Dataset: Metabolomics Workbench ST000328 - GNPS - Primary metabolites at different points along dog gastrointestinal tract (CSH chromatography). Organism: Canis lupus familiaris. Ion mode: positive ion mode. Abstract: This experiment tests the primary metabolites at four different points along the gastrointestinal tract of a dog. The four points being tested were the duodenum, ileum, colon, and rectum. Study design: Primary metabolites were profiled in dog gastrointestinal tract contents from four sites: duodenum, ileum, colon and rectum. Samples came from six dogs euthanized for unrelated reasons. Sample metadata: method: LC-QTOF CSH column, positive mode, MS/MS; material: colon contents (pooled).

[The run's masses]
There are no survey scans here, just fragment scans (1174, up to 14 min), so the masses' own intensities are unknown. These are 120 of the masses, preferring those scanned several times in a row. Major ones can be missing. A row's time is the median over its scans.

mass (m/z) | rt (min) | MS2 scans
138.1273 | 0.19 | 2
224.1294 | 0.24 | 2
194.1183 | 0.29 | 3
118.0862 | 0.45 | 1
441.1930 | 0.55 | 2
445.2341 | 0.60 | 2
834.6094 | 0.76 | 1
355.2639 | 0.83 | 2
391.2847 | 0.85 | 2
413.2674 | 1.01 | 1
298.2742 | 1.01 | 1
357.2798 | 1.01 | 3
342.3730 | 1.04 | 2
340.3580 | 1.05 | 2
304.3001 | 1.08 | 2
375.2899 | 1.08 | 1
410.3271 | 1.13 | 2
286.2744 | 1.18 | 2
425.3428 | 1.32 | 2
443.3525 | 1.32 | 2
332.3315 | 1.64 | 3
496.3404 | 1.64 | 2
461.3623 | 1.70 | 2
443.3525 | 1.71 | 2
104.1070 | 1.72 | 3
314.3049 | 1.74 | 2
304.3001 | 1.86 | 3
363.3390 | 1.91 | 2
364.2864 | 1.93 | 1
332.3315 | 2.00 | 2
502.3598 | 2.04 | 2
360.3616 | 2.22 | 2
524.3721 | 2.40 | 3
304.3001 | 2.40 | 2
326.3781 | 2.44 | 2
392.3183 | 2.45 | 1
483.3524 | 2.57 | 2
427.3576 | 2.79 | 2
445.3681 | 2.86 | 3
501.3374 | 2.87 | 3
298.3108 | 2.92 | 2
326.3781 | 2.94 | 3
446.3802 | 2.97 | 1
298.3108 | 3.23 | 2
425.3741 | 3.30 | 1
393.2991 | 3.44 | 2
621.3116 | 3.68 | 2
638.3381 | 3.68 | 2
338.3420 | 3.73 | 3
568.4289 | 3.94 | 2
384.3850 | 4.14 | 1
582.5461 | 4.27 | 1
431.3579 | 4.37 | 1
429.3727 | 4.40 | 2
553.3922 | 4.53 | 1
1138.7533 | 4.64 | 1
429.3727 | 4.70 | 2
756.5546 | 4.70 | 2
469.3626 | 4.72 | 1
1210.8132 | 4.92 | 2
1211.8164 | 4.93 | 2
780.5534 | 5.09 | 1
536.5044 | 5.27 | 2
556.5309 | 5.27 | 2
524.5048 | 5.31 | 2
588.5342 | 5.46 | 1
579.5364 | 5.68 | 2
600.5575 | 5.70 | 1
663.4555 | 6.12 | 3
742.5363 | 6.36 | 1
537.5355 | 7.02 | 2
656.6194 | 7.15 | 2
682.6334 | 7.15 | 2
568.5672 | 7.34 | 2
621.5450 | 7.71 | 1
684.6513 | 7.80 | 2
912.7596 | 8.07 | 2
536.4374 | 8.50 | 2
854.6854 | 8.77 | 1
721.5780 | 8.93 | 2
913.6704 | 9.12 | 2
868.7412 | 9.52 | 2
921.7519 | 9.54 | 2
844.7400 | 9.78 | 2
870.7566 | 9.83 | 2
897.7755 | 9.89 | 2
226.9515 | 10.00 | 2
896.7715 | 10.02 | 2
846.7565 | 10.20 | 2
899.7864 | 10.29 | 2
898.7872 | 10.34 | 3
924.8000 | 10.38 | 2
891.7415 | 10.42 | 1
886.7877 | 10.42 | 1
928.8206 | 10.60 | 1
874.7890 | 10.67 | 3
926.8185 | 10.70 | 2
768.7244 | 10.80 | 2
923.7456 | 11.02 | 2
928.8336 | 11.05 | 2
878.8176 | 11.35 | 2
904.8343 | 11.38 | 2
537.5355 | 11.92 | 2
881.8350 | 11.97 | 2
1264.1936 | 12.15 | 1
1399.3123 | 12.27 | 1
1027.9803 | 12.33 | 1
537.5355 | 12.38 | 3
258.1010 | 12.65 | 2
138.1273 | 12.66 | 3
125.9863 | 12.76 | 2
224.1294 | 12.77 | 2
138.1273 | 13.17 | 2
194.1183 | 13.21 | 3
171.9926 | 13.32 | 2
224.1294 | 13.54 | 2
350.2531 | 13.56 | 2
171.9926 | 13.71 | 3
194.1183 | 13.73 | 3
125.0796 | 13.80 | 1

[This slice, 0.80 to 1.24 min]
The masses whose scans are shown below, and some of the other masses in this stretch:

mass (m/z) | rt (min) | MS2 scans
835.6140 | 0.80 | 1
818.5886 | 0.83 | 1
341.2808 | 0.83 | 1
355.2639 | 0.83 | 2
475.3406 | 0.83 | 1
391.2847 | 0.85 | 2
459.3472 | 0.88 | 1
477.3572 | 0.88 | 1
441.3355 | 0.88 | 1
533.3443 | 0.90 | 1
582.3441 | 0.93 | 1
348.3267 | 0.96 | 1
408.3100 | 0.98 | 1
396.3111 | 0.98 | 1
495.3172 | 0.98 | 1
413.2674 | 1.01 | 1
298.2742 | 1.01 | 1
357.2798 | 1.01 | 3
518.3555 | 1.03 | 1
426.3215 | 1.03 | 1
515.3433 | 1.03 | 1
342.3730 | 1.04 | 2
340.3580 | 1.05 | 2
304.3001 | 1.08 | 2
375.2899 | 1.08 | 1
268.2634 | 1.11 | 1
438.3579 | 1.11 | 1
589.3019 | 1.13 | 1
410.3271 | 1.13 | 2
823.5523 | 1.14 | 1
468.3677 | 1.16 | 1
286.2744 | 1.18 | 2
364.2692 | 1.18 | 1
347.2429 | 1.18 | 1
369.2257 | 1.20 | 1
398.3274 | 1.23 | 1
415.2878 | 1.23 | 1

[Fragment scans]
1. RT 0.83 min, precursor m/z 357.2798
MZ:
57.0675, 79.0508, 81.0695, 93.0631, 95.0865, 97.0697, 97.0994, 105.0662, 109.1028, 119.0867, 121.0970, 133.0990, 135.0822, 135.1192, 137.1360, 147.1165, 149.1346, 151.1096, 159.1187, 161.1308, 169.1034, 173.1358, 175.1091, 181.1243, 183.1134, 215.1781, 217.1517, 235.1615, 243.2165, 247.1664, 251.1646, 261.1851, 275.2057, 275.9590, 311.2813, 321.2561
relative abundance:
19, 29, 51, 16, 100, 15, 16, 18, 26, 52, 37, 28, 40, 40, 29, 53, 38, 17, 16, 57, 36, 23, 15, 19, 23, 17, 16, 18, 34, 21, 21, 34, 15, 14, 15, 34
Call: Composition C24H37O2+; not identified further. Some main peaks are unassigned, so the spectrum may be mixed.

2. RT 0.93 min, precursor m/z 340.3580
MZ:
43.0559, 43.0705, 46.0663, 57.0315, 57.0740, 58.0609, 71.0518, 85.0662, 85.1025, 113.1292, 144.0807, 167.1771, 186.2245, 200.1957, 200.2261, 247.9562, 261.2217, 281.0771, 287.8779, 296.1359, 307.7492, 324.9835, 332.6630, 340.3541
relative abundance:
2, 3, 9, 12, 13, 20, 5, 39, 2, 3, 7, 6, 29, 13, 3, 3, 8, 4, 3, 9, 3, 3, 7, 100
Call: Tentative composition C22H46NO+.

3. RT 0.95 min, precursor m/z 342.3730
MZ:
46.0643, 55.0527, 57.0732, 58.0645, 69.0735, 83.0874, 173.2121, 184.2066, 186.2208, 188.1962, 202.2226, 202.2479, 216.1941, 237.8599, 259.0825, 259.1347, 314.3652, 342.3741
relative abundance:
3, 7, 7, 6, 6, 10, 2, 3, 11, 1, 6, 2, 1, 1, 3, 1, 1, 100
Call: By mass alone: 58.0645 C3H8N+, 46.0643 C2H8N+.

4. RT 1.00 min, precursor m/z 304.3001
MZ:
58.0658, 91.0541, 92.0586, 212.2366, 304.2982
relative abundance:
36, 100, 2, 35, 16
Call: Fragment formulas: 212.2366 C14H30N+, 91.0541 C7H7+, 58.0658 C3H8N+. [M]+ of C21H38N: Benzododecinium, CCCCCCCCCCCC[N+](C)(C)Cc1ccccc1, or an isomer much like it. (p = 0.97) Class: Benzene and substituted derivatives.

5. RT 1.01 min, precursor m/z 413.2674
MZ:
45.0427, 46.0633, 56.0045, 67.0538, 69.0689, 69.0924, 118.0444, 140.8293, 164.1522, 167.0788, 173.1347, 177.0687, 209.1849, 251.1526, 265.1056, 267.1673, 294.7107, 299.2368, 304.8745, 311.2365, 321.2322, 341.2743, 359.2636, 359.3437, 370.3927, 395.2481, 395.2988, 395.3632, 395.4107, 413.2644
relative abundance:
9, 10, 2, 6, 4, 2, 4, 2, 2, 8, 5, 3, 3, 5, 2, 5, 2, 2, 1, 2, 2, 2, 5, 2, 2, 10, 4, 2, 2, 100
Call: Composition C24H38NaO4+; not identified further. This ion alone may not settle the call.

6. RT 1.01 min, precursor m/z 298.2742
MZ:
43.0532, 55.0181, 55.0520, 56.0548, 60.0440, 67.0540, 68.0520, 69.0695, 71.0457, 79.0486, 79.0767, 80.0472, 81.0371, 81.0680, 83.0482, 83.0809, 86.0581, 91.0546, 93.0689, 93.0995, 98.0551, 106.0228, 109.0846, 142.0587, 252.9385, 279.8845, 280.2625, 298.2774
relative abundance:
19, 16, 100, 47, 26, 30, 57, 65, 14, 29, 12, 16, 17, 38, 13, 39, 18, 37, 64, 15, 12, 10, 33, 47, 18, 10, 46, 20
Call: Assigned product ions: 280.2625 C18H34NO+, 93.0689 C7H9+, 69.0695 C5H9+. Likely formula C18H35NO2 ([M+H]+, ion C18H36NO2+). Some main peaks are unassigned, so the spectrum may be mixed.

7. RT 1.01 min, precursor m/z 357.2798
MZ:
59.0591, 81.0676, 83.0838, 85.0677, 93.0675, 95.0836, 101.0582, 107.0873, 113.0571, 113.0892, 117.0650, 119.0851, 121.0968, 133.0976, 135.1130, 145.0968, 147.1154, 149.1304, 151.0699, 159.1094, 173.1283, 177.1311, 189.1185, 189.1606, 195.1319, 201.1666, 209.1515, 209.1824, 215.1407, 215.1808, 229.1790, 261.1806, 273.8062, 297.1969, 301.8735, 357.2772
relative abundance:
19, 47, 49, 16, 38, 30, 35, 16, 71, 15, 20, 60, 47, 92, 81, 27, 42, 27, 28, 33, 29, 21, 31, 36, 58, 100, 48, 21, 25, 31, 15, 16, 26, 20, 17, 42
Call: Peaks explained: 147.1154 C11H15+, 119.0851 C9H11+. Composition C24H37O2+; not identified further. Some main peaks are unassigned, so the spectrum may be mixed.

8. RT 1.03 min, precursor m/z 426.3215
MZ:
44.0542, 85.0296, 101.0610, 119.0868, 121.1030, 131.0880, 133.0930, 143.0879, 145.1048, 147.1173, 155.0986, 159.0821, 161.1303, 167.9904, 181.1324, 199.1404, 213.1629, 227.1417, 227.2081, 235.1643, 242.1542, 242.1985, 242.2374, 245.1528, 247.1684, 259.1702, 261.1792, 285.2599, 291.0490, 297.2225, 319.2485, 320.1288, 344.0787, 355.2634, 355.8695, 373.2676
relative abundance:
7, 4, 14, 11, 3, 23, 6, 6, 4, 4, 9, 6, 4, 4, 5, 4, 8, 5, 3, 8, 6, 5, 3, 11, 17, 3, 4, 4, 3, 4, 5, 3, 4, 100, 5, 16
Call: Fragment formulas: 355.2634 C24H35O2+, 319.2485 C17H35O5+, 227.1417 C16H19O+, 213.1629 C16H21+. [M+NH4]+ of C24H40O5; probably cholic acid, CC(CCC(=O)O)C1CCC2C3C(O)CC4CC(O)CCC4(C)C3CC(O)C12C or a near isomer. (p = 0.88). Class: Steroids and steroid derivatives.
Ranked candidates for C24H40O5 [M+NH4]+: cholic acid, CC(CCC(=O)O)C1CCC2C3C(O)CC4CC(O)CCC4(C)C3CC(O)C12C 0.07; 1beta,3alpha,7alpha-Trihydroxy-5beta-cholan-24-oic Acid, CC(CCC(=O)O)C1CCC2C3C(O)CC4CC(O)CC(O)C4(C)C3CCC12C 0.05; avicholic acid, CC(CCC(=O)O)C1C(O)CC2C3C(O)CC4CC(O)CCC4(C)C3CCC21C 0.04; CC(CCC(=O)O)C1CCC2C3C(CCC12C)C1(C)CCC(O)CC1CC3(O)O 0.04; CC(CCC(=O)O)C1CC(O)C2C3CCC4CC(O)CCC4(C)C3C(O)CC12C 0.03; something else 0.77

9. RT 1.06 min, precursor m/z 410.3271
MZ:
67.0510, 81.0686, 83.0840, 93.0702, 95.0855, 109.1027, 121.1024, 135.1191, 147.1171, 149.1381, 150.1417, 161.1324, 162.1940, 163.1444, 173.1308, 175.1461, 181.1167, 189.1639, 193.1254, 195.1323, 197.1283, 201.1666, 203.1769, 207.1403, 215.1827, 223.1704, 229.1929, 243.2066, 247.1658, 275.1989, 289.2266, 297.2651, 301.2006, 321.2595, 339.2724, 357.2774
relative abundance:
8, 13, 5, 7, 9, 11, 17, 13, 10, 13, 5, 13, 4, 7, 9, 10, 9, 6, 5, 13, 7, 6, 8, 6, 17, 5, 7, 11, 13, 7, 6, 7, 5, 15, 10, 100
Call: Composition C24H44NO4+; not identified further. This scan alone may not settle the call. (p = 0.98)

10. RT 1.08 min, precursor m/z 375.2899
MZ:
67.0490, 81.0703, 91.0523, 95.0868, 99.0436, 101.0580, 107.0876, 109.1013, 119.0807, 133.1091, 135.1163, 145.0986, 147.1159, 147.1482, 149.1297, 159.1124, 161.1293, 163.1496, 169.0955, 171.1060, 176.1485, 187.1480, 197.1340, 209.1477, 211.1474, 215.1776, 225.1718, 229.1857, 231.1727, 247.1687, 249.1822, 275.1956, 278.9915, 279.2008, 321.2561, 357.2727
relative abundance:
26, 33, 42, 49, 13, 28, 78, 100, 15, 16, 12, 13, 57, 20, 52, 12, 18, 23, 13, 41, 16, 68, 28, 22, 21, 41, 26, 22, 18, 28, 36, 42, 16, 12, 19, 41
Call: Assigned ions: 247.1687 C16H23O2+, 215.1776 C16H23+, 187.1480 C14H19+, 147.1159 C11H15+, 109.1013 C8H13+, 81.0703 C6H9+. Composition C24H39O3+; not identified further. Some main peaks are unassigned, so the spectrum may be mixed.

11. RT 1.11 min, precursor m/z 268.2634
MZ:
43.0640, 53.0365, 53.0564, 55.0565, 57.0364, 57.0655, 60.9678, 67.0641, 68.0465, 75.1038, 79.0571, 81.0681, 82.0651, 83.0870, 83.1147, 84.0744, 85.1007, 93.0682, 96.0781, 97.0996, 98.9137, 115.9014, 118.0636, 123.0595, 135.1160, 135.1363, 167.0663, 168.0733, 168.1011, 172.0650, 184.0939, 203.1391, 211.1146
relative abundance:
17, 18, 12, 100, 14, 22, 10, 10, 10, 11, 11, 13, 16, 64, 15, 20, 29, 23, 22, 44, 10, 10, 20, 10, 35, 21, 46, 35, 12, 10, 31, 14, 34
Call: Assigned ions: 135.1160 C10H15+, 85.1007 C6H13+, 82.0651 C5H8N+. Tentative composition C17H34NO+. Some main peaks are unassigned, so the spectrum may be mixed.

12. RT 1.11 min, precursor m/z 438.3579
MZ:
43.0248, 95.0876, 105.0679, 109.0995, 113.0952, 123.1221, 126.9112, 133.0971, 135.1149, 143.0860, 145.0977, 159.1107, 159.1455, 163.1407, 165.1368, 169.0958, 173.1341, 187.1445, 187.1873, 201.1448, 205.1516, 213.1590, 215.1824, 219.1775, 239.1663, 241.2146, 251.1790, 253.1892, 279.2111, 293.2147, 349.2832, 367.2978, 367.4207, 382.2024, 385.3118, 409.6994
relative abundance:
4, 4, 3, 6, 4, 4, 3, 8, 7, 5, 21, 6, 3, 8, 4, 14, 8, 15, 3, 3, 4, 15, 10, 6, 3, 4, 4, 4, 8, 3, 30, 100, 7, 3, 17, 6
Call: Likely formula C26H44O4 ([M+NH4]+, ion C26H48NO4+). (p = 0.80). Class: Steroids and steroid derivatives.
Ranked candidates for C26H44O4 [M+NH4]+: CCC(=O)CCC(C)C1CCC2C3C(O)CC4CC(O)CCC4(C)C3CC(O)C12C 0.08; CC(CCCCC(=O)O)C1CCC2C1C(C)CC1C2C(O)CC2CC(O)CCC21C 0.05; Dihomoursodeoxycholic acid, CC(CCCCC(=O)O)C1CCC2C3C(O)CC4CC(O)CCC4(C)C3CCC12C 0.04; CCC1CCC2(C)C(C1)CC(O)C1C2CC(O)C2(C)C(C(C)CCC(=O)O)CCC12 0.03; something else 0.80

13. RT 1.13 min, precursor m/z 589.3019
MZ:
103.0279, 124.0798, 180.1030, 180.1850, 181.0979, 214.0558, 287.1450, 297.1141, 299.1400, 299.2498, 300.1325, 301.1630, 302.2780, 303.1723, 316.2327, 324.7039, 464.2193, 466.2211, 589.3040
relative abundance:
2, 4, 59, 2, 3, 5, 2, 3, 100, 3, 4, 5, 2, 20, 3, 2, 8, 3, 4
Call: Assigned ions: 301.1630 C15H25O6+, 299.1400 C17H19N2O3+. Likely formula C33H40N4O6 ([M+H]+, ion C33H41N4O6+). (p = 0.95) Class: Tetrapyrroles and derivatives.

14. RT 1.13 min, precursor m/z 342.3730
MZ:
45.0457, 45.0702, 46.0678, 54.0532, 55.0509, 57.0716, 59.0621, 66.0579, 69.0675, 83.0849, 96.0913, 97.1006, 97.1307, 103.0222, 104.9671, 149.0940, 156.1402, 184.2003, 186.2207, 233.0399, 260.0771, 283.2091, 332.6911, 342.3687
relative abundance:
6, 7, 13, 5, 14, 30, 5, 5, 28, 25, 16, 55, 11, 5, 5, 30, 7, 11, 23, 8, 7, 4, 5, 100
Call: By mass alone: 97.1006 C7H13+, 83.0849 C6H11+, 45.0702 C3H9+.

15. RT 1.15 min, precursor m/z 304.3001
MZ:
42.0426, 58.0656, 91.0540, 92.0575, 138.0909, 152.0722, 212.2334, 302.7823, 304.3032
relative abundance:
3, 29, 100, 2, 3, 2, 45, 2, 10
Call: Tentative composition C21H38N+. This spectrum alone may not be enough to confirm it. (p = 0.67).
Ranked candidates for C21H38N [M]+: Benzododecinium, CCCCCCCCCCCC[N+](C)(C)Cc1ccccc1 0.54; something else 0.46

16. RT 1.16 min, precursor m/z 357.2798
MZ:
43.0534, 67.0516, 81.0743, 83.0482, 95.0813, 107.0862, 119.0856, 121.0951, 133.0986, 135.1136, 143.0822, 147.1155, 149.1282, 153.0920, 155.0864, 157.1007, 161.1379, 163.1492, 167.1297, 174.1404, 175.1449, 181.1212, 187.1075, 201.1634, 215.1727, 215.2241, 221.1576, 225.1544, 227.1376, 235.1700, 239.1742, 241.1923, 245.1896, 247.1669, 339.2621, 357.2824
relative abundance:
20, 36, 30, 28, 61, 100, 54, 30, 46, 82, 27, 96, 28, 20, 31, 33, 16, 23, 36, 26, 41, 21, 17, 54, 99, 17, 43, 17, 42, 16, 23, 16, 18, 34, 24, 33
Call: Fragments: 201.1634 C15H21+, 147.1155 C11H15+, 119.0856 C9H11+, 107.0862 C8H11+. Composition C24H37O2+; not identified further. Some main peaks are unassigned, so the spectrum may be mixed.

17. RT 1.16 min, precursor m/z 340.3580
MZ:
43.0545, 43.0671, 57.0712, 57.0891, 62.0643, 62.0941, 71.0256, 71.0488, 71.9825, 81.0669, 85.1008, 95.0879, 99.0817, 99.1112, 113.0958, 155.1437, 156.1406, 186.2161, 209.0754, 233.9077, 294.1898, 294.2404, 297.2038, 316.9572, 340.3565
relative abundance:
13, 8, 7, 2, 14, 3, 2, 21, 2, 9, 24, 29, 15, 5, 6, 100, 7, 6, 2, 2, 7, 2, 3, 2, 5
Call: Candidate ion formulas, none certain: C22H46NO+, score 0.61. If right, neutral C22H45NO, [M+H]+. Under C22H46NO+: assigned ions: 155.1437 C10H19O+, 85.1008 C6H13+, 71.0488 C4H7O+, 43.0545 C3H7+.

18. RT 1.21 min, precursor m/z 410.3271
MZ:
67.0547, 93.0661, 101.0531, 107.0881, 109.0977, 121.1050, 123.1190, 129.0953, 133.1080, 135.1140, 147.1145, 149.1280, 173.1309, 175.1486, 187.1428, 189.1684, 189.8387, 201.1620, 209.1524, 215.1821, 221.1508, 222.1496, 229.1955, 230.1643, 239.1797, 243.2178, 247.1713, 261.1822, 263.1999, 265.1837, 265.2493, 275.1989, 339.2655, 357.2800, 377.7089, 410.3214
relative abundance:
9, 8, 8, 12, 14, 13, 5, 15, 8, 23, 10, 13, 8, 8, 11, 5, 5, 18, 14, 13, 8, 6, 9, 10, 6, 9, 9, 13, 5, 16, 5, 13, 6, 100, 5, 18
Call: Fragment formulas: 357.2800 C24H37O2+, 339.2655 C24H35O+, 209.1524 C13H21O2+, 201.1620 C15H21+, 175.1486 C13H19+, 67.0547 C5H7+. Composition C24H44NO4+; not identified further. Some main peaks are unassigned, so the spectrum may be mixed.

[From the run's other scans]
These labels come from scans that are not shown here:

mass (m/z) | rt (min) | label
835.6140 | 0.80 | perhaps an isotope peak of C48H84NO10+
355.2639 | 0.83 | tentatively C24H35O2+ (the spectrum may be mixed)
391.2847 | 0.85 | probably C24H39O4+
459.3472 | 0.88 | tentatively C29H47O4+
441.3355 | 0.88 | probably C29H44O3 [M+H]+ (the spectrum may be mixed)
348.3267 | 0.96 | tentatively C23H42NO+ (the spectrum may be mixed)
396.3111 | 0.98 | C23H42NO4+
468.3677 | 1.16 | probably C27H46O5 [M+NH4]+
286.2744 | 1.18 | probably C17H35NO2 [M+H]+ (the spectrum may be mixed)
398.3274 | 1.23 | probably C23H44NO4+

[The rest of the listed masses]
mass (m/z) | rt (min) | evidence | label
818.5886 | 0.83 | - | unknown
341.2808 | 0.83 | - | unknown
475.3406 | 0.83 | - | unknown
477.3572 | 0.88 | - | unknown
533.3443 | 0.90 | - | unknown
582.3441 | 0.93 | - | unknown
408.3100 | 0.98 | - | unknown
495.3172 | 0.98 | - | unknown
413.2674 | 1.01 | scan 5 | probably C24H38NaO4+
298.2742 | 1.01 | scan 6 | probably C18H35NO2 [M+H]+ (the spectrum may be mixed)
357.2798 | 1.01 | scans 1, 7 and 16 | probably C24H37O2+ (the spectrum may be mixed)
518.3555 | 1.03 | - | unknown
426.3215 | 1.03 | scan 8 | likely cholic acid or an isomer, C24H40O5 [M+NH4]+
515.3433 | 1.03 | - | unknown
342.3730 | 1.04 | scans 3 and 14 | unknown
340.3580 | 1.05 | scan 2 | tentatively C22H46NO+
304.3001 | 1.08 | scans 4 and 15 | Benzododecinium or an isomer, C21H38N [M]+, usually a lab contaminant
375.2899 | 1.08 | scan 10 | probably C24H39O3+ (the spectrum may be mixed)
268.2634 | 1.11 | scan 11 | tentatively C17H34NO+ (the spectrum may be mixed)
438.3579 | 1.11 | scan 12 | probably C26H44O4 [M+NH4]+
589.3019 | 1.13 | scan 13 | probably C33H40N4O6 [M+H]+
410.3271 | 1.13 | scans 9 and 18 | probably C24H44NO4+
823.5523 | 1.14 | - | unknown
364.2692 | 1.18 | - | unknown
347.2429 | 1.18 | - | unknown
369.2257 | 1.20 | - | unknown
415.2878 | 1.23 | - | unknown